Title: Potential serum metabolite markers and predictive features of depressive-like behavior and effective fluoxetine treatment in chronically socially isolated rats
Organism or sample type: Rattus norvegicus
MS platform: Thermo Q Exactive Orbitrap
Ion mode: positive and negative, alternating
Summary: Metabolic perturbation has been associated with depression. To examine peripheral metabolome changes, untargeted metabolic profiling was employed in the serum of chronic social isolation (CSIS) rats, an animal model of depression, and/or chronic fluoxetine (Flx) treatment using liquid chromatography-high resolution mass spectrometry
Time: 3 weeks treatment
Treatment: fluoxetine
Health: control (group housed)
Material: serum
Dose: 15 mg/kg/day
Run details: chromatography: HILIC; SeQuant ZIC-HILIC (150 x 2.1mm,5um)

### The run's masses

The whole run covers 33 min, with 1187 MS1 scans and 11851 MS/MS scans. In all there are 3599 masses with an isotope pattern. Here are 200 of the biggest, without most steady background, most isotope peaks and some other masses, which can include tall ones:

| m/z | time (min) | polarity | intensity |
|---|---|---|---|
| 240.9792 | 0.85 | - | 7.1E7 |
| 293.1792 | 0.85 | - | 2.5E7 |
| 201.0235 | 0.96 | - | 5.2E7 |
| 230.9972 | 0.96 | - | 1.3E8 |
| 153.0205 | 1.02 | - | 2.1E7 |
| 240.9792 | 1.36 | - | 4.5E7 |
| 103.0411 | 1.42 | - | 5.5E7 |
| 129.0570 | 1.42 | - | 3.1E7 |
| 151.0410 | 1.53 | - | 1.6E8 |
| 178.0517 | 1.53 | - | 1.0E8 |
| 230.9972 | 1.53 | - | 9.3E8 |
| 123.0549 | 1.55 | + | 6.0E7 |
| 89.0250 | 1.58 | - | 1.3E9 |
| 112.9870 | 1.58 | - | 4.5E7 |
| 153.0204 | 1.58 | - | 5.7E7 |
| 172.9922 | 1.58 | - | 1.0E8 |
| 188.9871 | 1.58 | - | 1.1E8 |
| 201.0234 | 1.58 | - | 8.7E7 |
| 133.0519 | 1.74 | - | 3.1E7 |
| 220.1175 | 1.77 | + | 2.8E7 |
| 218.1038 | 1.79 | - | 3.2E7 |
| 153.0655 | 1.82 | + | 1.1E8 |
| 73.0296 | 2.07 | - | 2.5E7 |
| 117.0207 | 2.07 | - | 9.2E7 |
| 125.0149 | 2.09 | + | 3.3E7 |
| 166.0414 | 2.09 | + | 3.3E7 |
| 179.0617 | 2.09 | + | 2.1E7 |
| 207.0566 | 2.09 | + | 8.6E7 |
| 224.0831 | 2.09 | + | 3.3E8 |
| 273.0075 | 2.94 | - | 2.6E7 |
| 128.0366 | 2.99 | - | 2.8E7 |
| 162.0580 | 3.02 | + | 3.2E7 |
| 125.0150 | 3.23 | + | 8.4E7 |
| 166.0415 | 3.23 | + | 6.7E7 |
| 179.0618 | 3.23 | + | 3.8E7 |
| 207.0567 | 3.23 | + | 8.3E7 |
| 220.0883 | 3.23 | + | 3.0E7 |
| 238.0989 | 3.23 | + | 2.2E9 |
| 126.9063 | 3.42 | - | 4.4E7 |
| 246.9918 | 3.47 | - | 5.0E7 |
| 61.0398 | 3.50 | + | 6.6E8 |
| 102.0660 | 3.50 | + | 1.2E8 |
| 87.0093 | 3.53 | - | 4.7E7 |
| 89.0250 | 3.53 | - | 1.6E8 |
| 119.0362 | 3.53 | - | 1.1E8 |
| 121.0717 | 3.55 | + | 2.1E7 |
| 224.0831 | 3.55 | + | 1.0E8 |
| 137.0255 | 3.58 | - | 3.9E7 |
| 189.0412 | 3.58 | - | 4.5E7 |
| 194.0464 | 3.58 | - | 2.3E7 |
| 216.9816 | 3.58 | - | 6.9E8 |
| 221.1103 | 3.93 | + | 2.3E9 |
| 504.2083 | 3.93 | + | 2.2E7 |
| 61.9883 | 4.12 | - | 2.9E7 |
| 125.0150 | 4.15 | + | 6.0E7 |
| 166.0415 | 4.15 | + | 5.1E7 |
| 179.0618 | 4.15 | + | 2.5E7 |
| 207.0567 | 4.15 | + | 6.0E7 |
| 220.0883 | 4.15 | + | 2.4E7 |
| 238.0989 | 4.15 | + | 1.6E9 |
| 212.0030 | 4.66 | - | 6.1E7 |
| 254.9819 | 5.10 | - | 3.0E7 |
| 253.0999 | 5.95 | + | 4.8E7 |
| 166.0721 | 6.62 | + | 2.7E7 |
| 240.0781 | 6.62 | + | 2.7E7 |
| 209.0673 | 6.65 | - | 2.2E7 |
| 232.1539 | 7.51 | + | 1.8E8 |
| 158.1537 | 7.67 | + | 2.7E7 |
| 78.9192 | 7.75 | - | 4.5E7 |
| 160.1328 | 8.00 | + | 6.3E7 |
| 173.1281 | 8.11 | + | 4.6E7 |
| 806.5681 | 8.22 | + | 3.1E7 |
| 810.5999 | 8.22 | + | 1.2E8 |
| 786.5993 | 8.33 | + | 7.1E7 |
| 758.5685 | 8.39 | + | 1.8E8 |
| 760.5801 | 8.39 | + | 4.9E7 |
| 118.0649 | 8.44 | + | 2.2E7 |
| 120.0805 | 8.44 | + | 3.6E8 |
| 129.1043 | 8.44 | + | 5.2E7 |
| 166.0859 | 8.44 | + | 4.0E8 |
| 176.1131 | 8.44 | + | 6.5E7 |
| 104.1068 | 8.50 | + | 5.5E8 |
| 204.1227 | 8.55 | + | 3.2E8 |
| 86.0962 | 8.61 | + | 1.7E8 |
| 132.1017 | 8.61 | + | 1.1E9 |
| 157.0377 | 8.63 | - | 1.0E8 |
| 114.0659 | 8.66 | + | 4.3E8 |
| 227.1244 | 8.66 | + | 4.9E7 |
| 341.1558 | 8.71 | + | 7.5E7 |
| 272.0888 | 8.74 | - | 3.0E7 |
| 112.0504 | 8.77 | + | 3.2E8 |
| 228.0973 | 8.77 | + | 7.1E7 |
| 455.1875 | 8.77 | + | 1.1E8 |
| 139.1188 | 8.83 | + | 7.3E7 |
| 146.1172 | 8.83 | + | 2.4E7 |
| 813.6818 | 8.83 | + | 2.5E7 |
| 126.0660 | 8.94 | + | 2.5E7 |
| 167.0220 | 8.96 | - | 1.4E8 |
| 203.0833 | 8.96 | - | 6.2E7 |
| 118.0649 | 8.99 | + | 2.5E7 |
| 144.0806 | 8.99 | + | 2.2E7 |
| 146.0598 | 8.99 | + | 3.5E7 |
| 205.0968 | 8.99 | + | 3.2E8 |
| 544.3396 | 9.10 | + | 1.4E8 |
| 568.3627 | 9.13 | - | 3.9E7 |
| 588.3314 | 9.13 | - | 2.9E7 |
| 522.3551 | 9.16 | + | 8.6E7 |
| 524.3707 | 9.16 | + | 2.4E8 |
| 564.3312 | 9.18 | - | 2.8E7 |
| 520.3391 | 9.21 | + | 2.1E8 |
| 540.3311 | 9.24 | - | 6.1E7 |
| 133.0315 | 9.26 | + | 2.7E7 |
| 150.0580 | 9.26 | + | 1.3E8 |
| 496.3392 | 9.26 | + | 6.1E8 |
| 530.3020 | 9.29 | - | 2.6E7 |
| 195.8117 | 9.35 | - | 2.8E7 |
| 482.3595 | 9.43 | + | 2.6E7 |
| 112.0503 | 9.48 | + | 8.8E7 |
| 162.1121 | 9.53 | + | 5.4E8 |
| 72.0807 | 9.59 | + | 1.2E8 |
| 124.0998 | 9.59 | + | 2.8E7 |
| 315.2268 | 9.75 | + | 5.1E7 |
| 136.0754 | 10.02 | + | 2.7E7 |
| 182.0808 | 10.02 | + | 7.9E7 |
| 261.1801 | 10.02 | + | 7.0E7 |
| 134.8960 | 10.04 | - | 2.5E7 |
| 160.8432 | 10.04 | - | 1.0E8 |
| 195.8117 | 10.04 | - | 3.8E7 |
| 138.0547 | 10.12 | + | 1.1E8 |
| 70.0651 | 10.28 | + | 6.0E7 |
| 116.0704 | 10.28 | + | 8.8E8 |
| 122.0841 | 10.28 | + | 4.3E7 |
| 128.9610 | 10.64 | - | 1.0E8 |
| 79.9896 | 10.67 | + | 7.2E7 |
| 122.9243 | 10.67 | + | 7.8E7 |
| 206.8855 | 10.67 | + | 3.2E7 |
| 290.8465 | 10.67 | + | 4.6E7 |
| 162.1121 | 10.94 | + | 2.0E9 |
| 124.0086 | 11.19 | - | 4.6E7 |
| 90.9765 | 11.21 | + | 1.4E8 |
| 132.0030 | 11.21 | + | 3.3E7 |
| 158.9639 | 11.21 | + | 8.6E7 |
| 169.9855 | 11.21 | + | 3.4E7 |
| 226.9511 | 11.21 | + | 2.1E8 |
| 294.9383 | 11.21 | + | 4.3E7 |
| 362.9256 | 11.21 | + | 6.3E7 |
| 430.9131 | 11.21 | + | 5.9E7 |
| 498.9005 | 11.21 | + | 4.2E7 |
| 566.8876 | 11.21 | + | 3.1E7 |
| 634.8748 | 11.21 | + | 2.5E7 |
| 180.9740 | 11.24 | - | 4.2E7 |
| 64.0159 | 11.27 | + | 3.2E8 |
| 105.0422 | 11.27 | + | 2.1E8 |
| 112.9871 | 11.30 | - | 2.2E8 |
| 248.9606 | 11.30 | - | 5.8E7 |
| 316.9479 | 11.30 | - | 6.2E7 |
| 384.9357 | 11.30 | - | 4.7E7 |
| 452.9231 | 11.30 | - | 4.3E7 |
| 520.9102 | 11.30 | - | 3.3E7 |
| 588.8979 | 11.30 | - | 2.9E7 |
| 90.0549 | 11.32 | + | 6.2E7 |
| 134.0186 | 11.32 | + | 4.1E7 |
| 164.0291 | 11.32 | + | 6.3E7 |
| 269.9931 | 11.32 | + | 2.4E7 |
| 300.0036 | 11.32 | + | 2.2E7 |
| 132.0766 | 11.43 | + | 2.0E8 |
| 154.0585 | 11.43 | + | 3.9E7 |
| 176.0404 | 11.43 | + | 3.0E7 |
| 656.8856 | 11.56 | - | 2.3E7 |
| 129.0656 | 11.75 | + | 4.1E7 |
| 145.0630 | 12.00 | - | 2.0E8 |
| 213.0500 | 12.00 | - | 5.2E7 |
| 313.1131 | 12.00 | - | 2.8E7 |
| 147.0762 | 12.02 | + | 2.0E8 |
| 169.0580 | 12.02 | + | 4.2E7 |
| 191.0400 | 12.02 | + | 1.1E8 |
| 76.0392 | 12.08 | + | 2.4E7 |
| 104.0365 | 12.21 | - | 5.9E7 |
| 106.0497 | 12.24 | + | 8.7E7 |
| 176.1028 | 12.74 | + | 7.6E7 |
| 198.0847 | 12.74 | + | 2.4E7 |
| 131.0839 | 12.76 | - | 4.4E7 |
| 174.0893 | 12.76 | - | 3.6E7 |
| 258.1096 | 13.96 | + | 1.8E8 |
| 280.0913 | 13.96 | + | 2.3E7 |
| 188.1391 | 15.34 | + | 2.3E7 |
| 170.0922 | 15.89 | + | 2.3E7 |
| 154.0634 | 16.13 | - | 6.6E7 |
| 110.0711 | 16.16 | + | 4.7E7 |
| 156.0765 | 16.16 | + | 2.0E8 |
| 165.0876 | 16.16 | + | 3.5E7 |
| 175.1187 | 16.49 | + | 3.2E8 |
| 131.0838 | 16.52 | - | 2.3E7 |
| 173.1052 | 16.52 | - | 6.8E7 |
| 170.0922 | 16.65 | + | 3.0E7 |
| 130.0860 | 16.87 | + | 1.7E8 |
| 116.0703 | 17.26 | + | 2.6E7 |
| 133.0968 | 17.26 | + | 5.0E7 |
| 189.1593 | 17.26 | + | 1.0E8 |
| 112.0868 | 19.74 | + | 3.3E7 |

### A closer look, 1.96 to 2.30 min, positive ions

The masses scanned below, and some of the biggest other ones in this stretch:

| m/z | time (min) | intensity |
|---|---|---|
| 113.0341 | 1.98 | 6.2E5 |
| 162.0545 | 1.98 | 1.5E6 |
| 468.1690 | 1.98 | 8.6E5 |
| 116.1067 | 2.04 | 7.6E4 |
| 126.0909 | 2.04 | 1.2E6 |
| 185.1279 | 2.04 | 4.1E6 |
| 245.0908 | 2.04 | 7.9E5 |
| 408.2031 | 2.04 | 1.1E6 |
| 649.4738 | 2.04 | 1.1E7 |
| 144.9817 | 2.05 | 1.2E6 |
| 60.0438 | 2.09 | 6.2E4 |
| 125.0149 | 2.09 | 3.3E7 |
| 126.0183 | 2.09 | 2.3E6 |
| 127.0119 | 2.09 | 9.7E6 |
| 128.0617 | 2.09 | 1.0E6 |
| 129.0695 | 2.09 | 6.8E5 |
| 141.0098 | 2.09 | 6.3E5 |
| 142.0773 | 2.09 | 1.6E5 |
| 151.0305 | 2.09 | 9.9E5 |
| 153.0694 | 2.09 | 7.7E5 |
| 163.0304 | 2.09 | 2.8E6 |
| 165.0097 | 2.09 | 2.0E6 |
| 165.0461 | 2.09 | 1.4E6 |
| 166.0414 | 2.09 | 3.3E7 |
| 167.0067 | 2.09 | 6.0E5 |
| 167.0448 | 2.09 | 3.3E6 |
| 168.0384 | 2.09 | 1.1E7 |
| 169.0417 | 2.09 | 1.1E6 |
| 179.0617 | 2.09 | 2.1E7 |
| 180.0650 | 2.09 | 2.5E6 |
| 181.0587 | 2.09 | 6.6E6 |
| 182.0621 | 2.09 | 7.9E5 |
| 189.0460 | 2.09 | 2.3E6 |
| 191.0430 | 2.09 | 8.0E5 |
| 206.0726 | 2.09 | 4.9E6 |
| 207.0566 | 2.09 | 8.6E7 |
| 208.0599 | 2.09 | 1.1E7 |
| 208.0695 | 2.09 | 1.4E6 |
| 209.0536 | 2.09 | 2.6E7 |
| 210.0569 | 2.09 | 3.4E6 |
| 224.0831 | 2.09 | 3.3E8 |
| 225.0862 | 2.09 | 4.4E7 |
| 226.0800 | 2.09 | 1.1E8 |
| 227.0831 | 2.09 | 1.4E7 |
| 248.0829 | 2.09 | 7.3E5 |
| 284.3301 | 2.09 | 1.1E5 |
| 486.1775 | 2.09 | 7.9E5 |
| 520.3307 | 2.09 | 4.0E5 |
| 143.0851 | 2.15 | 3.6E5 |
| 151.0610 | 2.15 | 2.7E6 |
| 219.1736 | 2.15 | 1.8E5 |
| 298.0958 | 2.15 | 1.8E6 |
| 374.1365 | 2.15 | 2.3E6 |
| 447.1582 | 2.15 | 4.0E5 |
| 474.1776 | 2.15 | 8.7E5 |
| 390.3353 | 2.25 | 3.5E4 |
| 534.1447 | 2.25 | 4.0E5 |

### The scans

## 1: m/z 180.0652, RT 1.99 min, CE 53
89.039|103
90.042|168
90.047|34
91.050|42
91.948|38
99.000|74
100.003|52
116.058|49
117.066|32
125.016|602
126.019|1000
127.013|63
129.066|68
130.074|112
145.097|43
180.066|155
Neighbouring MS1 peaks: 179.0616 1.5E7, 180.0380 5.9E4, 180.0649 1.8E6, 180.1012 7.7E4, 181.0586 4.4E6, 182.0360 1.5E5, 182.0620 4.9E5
Ion formula C11H12Cl+; adduct and structure open. The selected precursor is its M+1 isotope peak.

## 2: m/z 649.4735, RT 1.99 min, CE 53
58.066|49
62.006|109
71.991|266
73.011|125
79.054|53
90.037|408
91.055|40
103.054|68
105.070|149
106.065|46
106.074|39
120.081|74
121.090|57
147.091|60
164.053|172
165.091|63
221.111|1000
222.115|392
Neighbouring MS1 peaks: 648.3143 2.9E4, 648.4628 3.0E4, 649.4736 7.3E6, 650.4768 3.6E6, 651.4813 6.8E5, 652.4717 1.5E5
No confident match or formula.

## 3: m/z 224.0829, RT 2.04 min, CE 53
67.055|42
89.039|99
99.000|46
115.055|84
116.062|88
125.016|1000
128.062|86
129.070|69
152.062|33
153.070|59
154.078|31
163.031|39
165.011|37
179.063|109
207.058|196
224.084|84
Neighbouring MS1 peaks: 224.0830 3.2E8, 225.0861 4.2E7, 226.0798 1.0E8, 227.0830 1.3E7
Formula C12H14ClNO, ion [M+H]+. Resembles Norketamine (NC1(c2ccccc2Cl)CCCCC1=O) but not peak for peak; possibly an isomer. Belongs to Benzenoids / Benzene and substituted derivatives.
Annotated peaks: 67.055: C5H7+ (loss of C7H8ClNO); 115.055: C9H7+ (loss of C3H8ClNO); 125.016: C7H6Cl+ (loss of C5H9NO); 129.070: C10H9+ (loss of C2H6ClNO); 163.031: C10H8Cl+ (loss of C2H7NO); 165.011: C9H6ClO+ (loss of C3H9N); 179.063: C11H12Cl+ (loss of CH3NO); 207.058: C12H12ClO+ (loss of NH3); 224.084: precursor

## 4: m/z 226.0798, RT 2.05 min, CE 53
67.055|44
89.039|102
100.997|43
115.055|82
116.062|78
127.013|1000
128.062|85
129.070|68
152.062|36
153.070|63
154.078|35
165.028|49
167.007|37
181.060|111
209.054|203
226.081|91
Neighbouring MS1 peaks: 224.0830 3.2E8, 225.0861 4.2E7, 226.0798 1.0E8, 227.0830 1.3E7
Ion formula C12H15ClNO+; adduct and structure open. The selected precursor is its M+2 isotope peak.

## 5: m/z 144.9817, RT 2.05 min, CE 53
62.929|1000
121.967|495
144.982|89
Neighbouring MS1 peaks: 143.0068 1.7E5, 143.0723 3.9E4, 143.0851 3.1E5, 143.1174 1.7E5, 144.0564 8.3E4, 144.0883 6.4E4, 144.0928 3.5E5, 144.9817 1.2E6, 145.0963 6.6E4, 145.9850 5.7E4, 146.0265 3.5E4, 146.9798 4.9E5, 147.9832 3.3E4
Reads as inorganic or metal-containing ion.

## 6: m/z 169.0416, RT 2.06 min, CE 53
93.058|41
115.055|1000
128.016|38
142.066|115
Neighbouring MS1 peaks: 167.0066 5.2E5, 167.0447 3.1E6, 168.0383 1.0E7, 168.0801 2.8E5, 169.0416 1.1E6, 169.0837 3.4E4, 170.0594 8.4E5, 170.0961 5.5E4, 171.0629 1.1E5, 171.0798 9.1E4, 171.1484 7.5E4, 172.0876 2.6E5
Ion formula probably C9H10ClO+. Another ion of the same compound would help confirm this.
Annotated peaks: 115.055: C9H7+

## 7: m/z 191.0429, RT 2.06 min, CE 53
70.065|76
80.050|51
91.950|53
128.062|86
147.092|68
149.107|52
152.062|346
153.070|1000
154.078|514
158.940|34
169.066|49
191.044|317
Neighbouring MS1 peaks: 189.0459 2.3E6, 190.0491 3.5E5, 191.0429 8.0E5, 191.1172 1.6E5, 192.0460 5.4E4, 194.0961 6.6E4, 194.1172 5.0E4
Ion formula probably C12H10Cl+. The selected precursor is its M+2 isotope peak.

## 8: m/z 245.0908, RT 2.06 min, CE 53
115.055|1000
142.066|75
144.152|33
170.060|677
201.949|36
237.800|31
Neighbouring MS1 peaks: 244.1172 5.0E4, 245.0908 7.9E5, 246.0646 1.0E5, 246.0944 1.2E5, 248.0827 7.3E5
Ion C13H13N2O3+, likely [M+H]+ of C13H12N2O3; structure open.
Annotated peaks: 115.055: C9H7+ (loss of C4H6N2O3); 142.066: C10H8N+ (loss of C3H5NO3); 170.060: C11H8NO+ (loss of C2H5NO2)
Ranked candidates for C13H12N2O3 [M+H]+: 2-[3-(1H-indol-2-yl)prop-2-enoylamino]acetic acid, O=C(O)CNC(=O)C=Cc1cc2ccccc2[nH]1: 0.21; Indolyl-3-acryloylglycine, O=C(O)CNC(=O)C=Cc1c[nH]c2ccccc12: 0.18; none of these: 0.61

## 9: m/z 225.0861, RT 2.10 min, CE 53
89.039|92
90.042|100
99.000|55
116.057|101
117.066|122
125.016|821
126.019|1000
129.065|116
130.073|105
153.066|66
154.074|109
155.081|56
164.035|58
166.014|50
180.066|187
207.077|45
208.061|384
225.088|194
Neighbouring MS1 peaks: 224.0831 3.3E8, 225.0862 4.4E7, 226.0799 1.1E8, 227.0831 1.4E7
Ion formula C12H15ClNO+; adduct and structure open. The selected precursor is its M+1 isotope peak.

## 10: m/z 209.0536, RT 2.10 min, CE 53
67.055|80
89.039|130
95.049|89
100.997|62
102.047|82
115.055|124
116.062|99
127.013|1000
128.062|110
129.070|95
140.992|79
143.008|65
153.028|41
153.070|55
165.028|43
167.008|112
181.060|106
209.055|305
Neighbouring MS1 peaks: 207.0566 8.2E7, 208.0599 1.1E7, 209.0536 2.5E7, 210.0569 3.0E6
Ion formula C12H12ClO+; adduct and structure open. The selected precursor is its M+2 isotope peak.

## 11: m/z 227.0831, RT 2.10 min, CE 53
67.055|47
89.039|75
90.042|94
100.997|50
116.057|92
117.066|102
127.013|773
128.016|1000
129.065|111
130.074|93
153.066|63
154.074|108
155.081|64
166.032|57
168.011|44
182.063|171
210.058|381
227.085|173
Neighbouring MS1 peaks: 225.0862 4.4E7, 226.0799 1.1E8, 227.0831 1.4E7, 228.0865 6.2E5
Probably not a sample metabolite as such: iron adduct ion, FeC9H19N2O+. A better scan would help confirm this.

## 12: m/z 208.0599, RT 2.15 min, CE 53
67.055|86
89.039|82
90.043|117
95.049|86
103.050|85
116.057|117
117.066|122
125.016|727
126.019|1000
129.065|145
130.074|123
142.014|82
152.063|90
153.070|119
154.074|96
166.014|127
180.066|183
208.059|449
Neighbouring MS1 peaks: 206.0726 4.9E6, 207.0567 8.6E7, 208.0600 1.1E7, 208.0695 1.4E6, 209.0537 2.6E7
Ion formula C12H12ClO+; adduct and structure open. The selected precursor is its M+1 isotope peak.

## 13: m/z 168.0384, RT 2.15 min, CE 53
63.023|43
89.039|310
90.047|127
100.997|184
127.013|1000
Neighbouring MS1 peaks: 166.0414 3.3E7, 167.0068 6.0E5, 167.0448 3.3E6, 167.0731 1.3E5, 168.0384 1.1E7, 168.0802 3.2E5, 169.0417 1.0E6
Ion formula C9H9ClN+; adduct and structure open. The selected precursor is its M+2 isotope peak.

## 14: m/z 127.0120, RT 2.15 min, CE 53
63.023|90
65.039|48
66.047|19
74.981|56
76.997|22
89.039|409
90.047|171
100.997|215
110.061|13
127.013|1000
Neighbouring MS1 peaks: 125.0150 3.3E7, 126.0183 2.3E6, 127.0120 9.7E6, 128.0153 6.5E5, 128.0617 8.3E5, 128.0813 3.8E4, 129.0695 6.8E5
Ion formula C7H6Cl+; adduct and structure open. The selected precursor is its M+2 isotope peak.

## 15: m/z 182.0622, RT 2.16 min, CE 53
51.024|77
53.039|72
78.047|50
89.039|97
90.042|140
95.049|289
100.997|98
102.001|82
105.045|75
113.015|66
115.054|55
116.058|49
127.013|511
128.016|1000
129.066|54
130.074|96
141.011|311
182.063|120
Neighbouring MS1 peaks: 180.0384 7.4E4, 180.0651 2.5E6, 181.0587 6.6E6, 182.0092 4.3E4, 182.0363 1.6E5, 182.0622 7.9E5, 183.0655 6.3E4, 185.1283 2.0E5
No annotation.

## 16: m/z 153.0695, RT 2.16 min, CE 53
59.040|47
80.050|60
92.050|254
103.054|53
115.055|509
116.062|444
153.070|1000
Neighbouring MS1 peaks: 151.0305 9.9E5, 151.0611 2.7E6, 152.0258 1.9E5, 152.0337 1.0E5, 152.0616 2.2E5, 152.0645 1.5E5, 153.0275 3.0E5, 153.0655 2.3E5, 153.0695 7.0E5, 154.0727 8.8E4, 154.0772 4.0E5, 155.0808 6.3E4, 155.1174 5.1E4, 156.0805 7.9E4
Ion formula probably C12H9+.

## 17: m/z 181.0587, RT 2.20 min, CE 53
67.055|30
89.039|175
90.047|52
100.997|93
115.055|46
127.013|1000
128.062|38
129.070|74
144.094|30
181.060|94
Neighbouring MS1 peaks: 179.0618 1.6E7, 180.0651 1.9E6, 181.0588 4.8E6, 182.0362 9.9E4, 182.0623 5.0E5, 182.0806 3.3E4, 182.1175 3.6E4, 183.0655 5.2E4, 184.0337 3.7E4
Ion formula C11H12Cl+; adduct and structure open. The selected precursor is its M+2 isotope peak.

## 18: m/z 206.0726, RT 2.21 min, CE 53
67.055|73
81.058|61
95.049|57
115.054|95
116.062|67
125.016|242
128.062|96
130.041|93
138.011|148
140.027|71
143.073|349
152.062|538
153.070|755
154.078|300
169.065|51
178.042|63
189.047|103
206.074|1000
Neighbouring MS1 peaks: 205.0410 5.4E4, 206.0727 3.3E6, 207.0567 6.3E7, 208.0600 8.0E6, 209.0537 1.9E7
Elutes with scan 3, and the two masses fit one molecule, C12H14ClNO, as [M+H]+ there and [M+H-H2O]+ here. So this ion is probably C12H13ClN+.

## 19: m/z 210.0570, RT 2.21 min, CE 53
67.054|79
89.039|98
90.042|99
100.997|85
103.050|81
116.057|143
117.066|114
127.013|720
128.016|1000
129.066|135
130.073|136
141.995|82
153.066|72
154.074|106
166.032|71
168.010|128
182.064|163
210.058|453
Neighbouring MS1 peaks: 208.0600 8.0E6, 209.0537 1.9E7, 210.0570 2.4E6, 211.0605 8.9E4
Probably not a sample metabolite as such: iron adduct ion, FeC9H16NO+.

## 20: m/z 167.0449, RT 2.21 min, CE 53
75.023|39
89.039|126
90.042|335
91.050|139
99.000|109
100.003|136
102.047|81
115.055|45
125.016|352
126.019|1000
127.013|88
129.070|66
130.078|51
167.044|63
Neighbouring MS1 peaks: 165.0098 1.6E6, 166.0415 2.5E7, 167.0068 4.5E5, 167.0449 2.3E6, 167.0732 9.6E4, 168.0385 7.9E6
Ion formula C9H9ClN+; adduct and structure open. The selected precursor is its M+1 isotope peak.

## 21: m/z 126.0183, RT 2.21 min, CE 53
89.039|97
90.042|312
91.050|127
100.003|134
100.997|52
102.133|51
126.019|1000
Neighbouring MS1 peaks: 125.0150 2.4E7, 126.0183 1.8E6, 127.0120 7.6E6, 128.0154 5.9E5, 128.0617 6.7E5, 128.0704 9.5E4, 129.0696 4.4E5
Ion formula C7H6Cl+; adduct and structure open. The selected precursor is its M+1 isotope peak.

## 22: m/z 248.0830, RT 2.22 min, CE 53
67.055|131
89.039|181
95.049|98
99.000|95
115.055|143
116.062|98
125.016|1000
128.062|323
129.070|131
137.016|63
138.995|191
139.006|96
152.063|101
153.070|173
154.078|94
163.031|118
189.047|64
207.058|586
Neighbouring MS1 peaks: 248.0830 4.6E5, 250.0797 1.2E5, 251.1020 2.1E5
Ion formula C14H15ClNO+; adduct and structure open. Another ion of the same compound would help confirm this.
Annotated peaks: 67.055: C5H7+ (loss of C9H8ClNO); 89.039: C7H5+ (loss of C7H10ClNO); 95.049: C6H7O+ (loss of C8H8ClN); 99.000: C5H4Cl+ (loss of C9H11NO); 115.055: C9H7+ (loss of C5H8ClNO); 125.016: C7H6Cl+ (loss of C7H9NO); 128.062: C10H8+•; 129.070: C10H9+ (loss of C4H6ClNO); 137.016: C8H6Cl+ (loss of C6H9NO); 138.995: C7H4ClO+ (loss of C7H11N); 152.063: C12H8+•; 153.070: C12H9+ (loss of C2H6ClNO); 163.031: C10H8Cl+ (loss of C4H7NO); 189.047: C12H10Cl+ (loss of C2H5NO); 207.058: C12H12ClO+ (loss of C2H3N)

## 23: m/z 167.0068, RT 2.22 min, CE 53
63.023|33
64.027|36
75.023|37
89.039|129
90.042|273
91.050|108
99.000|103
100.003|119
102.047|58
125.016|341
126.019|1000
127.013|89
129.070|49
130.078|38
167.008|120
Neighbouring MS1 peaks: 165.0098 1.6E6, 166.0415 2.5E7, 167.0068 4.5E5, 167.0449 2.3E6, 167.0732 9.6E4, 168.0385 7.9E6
No annotation. The spectrum may be mixed.

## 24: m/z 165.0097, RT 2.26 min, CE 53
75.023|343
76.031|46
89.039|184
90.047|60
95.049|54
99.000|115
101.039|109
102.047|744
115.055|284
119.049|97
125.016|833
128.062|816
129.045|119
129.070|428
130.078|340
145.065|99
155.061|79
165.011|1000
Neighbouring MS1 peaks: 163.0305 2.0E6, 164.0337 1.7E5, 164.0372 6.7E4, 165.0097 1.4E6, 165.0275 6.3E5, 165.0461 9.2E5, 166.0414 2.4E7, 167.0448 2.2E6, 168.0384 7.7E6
Ion formula probably C9H6ClO+. The call may need more than this one scan. The spectrum may be mixed.
Annotated peaks: 89.039: C7H5+ (loss of C2HClO); 99.000: C5H4Cl+ (loss of C4H2O); 101.039: C8H5+ (loss of CHClO); 102.047: C8H6+•; 165.011: precursor
Ranked candidates: 4-chlorocinnamic acid, O=C(O)C=Cc1ccc(Cl)cc1 as [M+H-H2O]+: 0.10; 3-(2-chlorophenyl)prop-2-enoic acid, O=C(O)C=Cc1ccccc1Cl as [M+H-H2O]+: 0.06; 2-chloro-5-ethynylbenzaldehyde, C#Cc1ccc(Cl)c(C=O)c1 as [M+H]+: 0.03; none of these: 0.81

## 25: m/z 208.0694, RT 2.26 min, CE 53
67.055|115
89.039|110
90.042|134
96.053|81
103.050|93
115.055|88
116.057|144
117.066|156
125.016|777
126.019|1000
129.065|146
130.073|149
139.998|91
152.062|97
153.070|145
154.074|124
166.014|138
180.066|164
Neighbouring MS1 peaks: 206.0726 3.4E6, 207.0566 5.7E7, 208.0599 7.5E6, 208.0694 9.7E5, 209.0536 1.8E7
Not annotated. The spectrum may be mixed.

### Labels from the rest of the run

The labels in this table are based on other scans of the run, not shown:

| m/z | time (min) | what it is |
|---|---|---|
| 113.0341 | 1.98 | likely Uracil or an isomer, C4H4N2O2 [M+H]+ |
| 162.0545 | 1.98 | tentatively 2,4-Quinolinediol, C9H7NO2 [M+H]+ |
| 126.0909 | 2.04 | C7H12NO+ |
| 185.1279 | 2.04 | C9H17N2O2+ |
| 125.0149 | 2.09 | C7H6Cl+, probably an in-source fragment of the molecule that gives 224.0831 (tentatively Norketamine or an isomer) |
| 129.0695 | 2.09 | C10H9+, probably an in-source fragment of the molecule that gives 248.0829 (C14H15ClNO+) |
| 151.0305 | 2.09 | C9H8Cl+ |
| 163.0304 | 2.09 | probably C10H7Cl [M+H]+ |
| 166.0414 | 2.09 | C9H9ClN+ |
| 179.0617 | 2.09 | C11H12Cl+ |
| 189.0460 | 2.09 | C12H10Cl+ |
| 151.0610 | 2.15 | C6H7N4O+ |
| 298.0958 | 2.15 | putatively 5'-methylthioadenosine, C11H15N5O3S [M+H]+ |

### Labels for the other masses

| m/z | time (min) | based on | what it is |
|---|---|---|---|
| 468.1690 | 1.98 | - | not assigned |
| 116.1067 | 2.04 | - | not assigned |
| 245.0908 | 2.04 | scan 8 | probably C13H12N2O3 [M+H]+ |
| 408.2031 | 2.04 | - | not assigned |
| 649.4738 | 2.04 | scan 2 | not assigned |
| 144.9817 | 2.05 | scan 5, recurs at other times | probably an inorganic or metal-containing ion (perhaps background, or a peak's tail) |
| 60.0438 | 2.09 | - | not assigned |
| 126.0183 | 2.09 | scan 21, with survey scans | probably an isotope peak of 125.0149 |
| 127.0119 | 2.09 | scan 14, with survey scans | probably an isotope peak of 125.0149 |
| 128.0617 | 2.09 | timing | probably an in-source fragment of the molecule that gives 248.0829 (C14H15ClNO+) |
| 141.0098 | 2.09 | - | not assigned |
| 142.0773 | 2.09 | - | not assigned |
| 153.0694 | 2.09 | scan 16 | tentatively C12H9+ |
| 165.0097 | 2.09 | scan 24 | tentatively C9H6ClO+ (the spectrum may be mixed) |
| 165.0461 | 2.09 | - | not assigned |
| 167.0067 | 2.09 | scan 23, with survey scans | probably an isotope peak of 165.0097 |
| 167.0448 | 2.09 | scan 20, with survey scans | probably an isotope peak of 166.0414 |
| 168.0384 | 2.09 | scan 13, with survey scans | probably an isotope peak of 166.0414 |
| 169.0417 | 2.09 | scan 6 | tentatively C9H10ClO+ |
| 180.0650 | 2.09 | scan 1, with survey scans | probably an isotope peak of 179.0617 |
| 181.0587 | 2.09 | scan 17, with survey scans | probably an isotope peak of 179.0617 |
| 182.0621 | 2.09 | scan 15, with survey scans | probably an isotope peak of 179.0617 |
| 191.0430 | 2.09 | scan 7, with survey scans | probably an isotope peak of 189.0460 |
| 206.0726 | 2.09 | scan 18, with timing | probably [M+H-H2O]+ of the molecule that gives 224.0831 (tentatively Norketamine or an isomer) |
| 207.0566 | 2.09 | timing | probably [M+H-NH3]+ of the molecule that gives 224.0831 (tentatively Norketamine or an isomer) |
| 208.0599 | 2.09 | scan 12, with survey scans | probably an isotope peak of 207.0566 |
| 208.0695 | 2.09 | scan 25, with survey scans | probably an isotope peak of 206.0726 |
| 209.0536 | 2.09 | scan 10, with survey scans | probably an isotope peak of 207.0566 |
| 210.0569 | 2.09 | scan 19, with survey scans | probably an isotope peak of 207.0566 |
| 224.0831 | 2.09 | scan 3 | tentatively Norketamine or an isomer, C12H14ClNO [M+H]+ |
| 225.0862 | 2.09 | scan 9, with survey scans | probably an isotope peak of 224.0831 |
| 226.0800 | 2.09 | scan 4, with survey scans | probably an isotope peak of 224.0831 |
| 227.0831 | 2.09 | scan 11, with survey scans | probably an isotope peak of 224.0831 |
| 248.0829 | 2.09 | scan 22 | probably C14H15ClNO+ |
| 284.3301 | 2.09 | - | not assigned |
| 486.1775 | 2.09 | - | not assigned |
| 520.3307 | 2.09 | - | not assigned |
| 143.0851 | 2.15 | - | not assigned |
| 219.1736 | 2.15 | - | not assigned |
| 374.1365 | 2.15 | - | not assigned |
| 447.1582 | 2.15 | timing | probably [2M+H]+ of the molecule that gives 224.0831 (tentatively Norketamine or an isomer) |
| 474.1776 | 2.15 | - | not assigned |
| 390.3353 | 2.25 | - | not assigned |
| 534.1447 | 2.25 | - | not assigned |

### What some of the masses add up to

- At 2.09 min, 5 masses probably come from one molecule, tentatively Norketamine or an isomer (C12H14ClNO): 224.0831 [M+H]+, 206.0726 [M+H-H2O]+, 447.1582 [2M+H]+, 207.0566 [M+H-NH3]+ and 125.0149 fragment.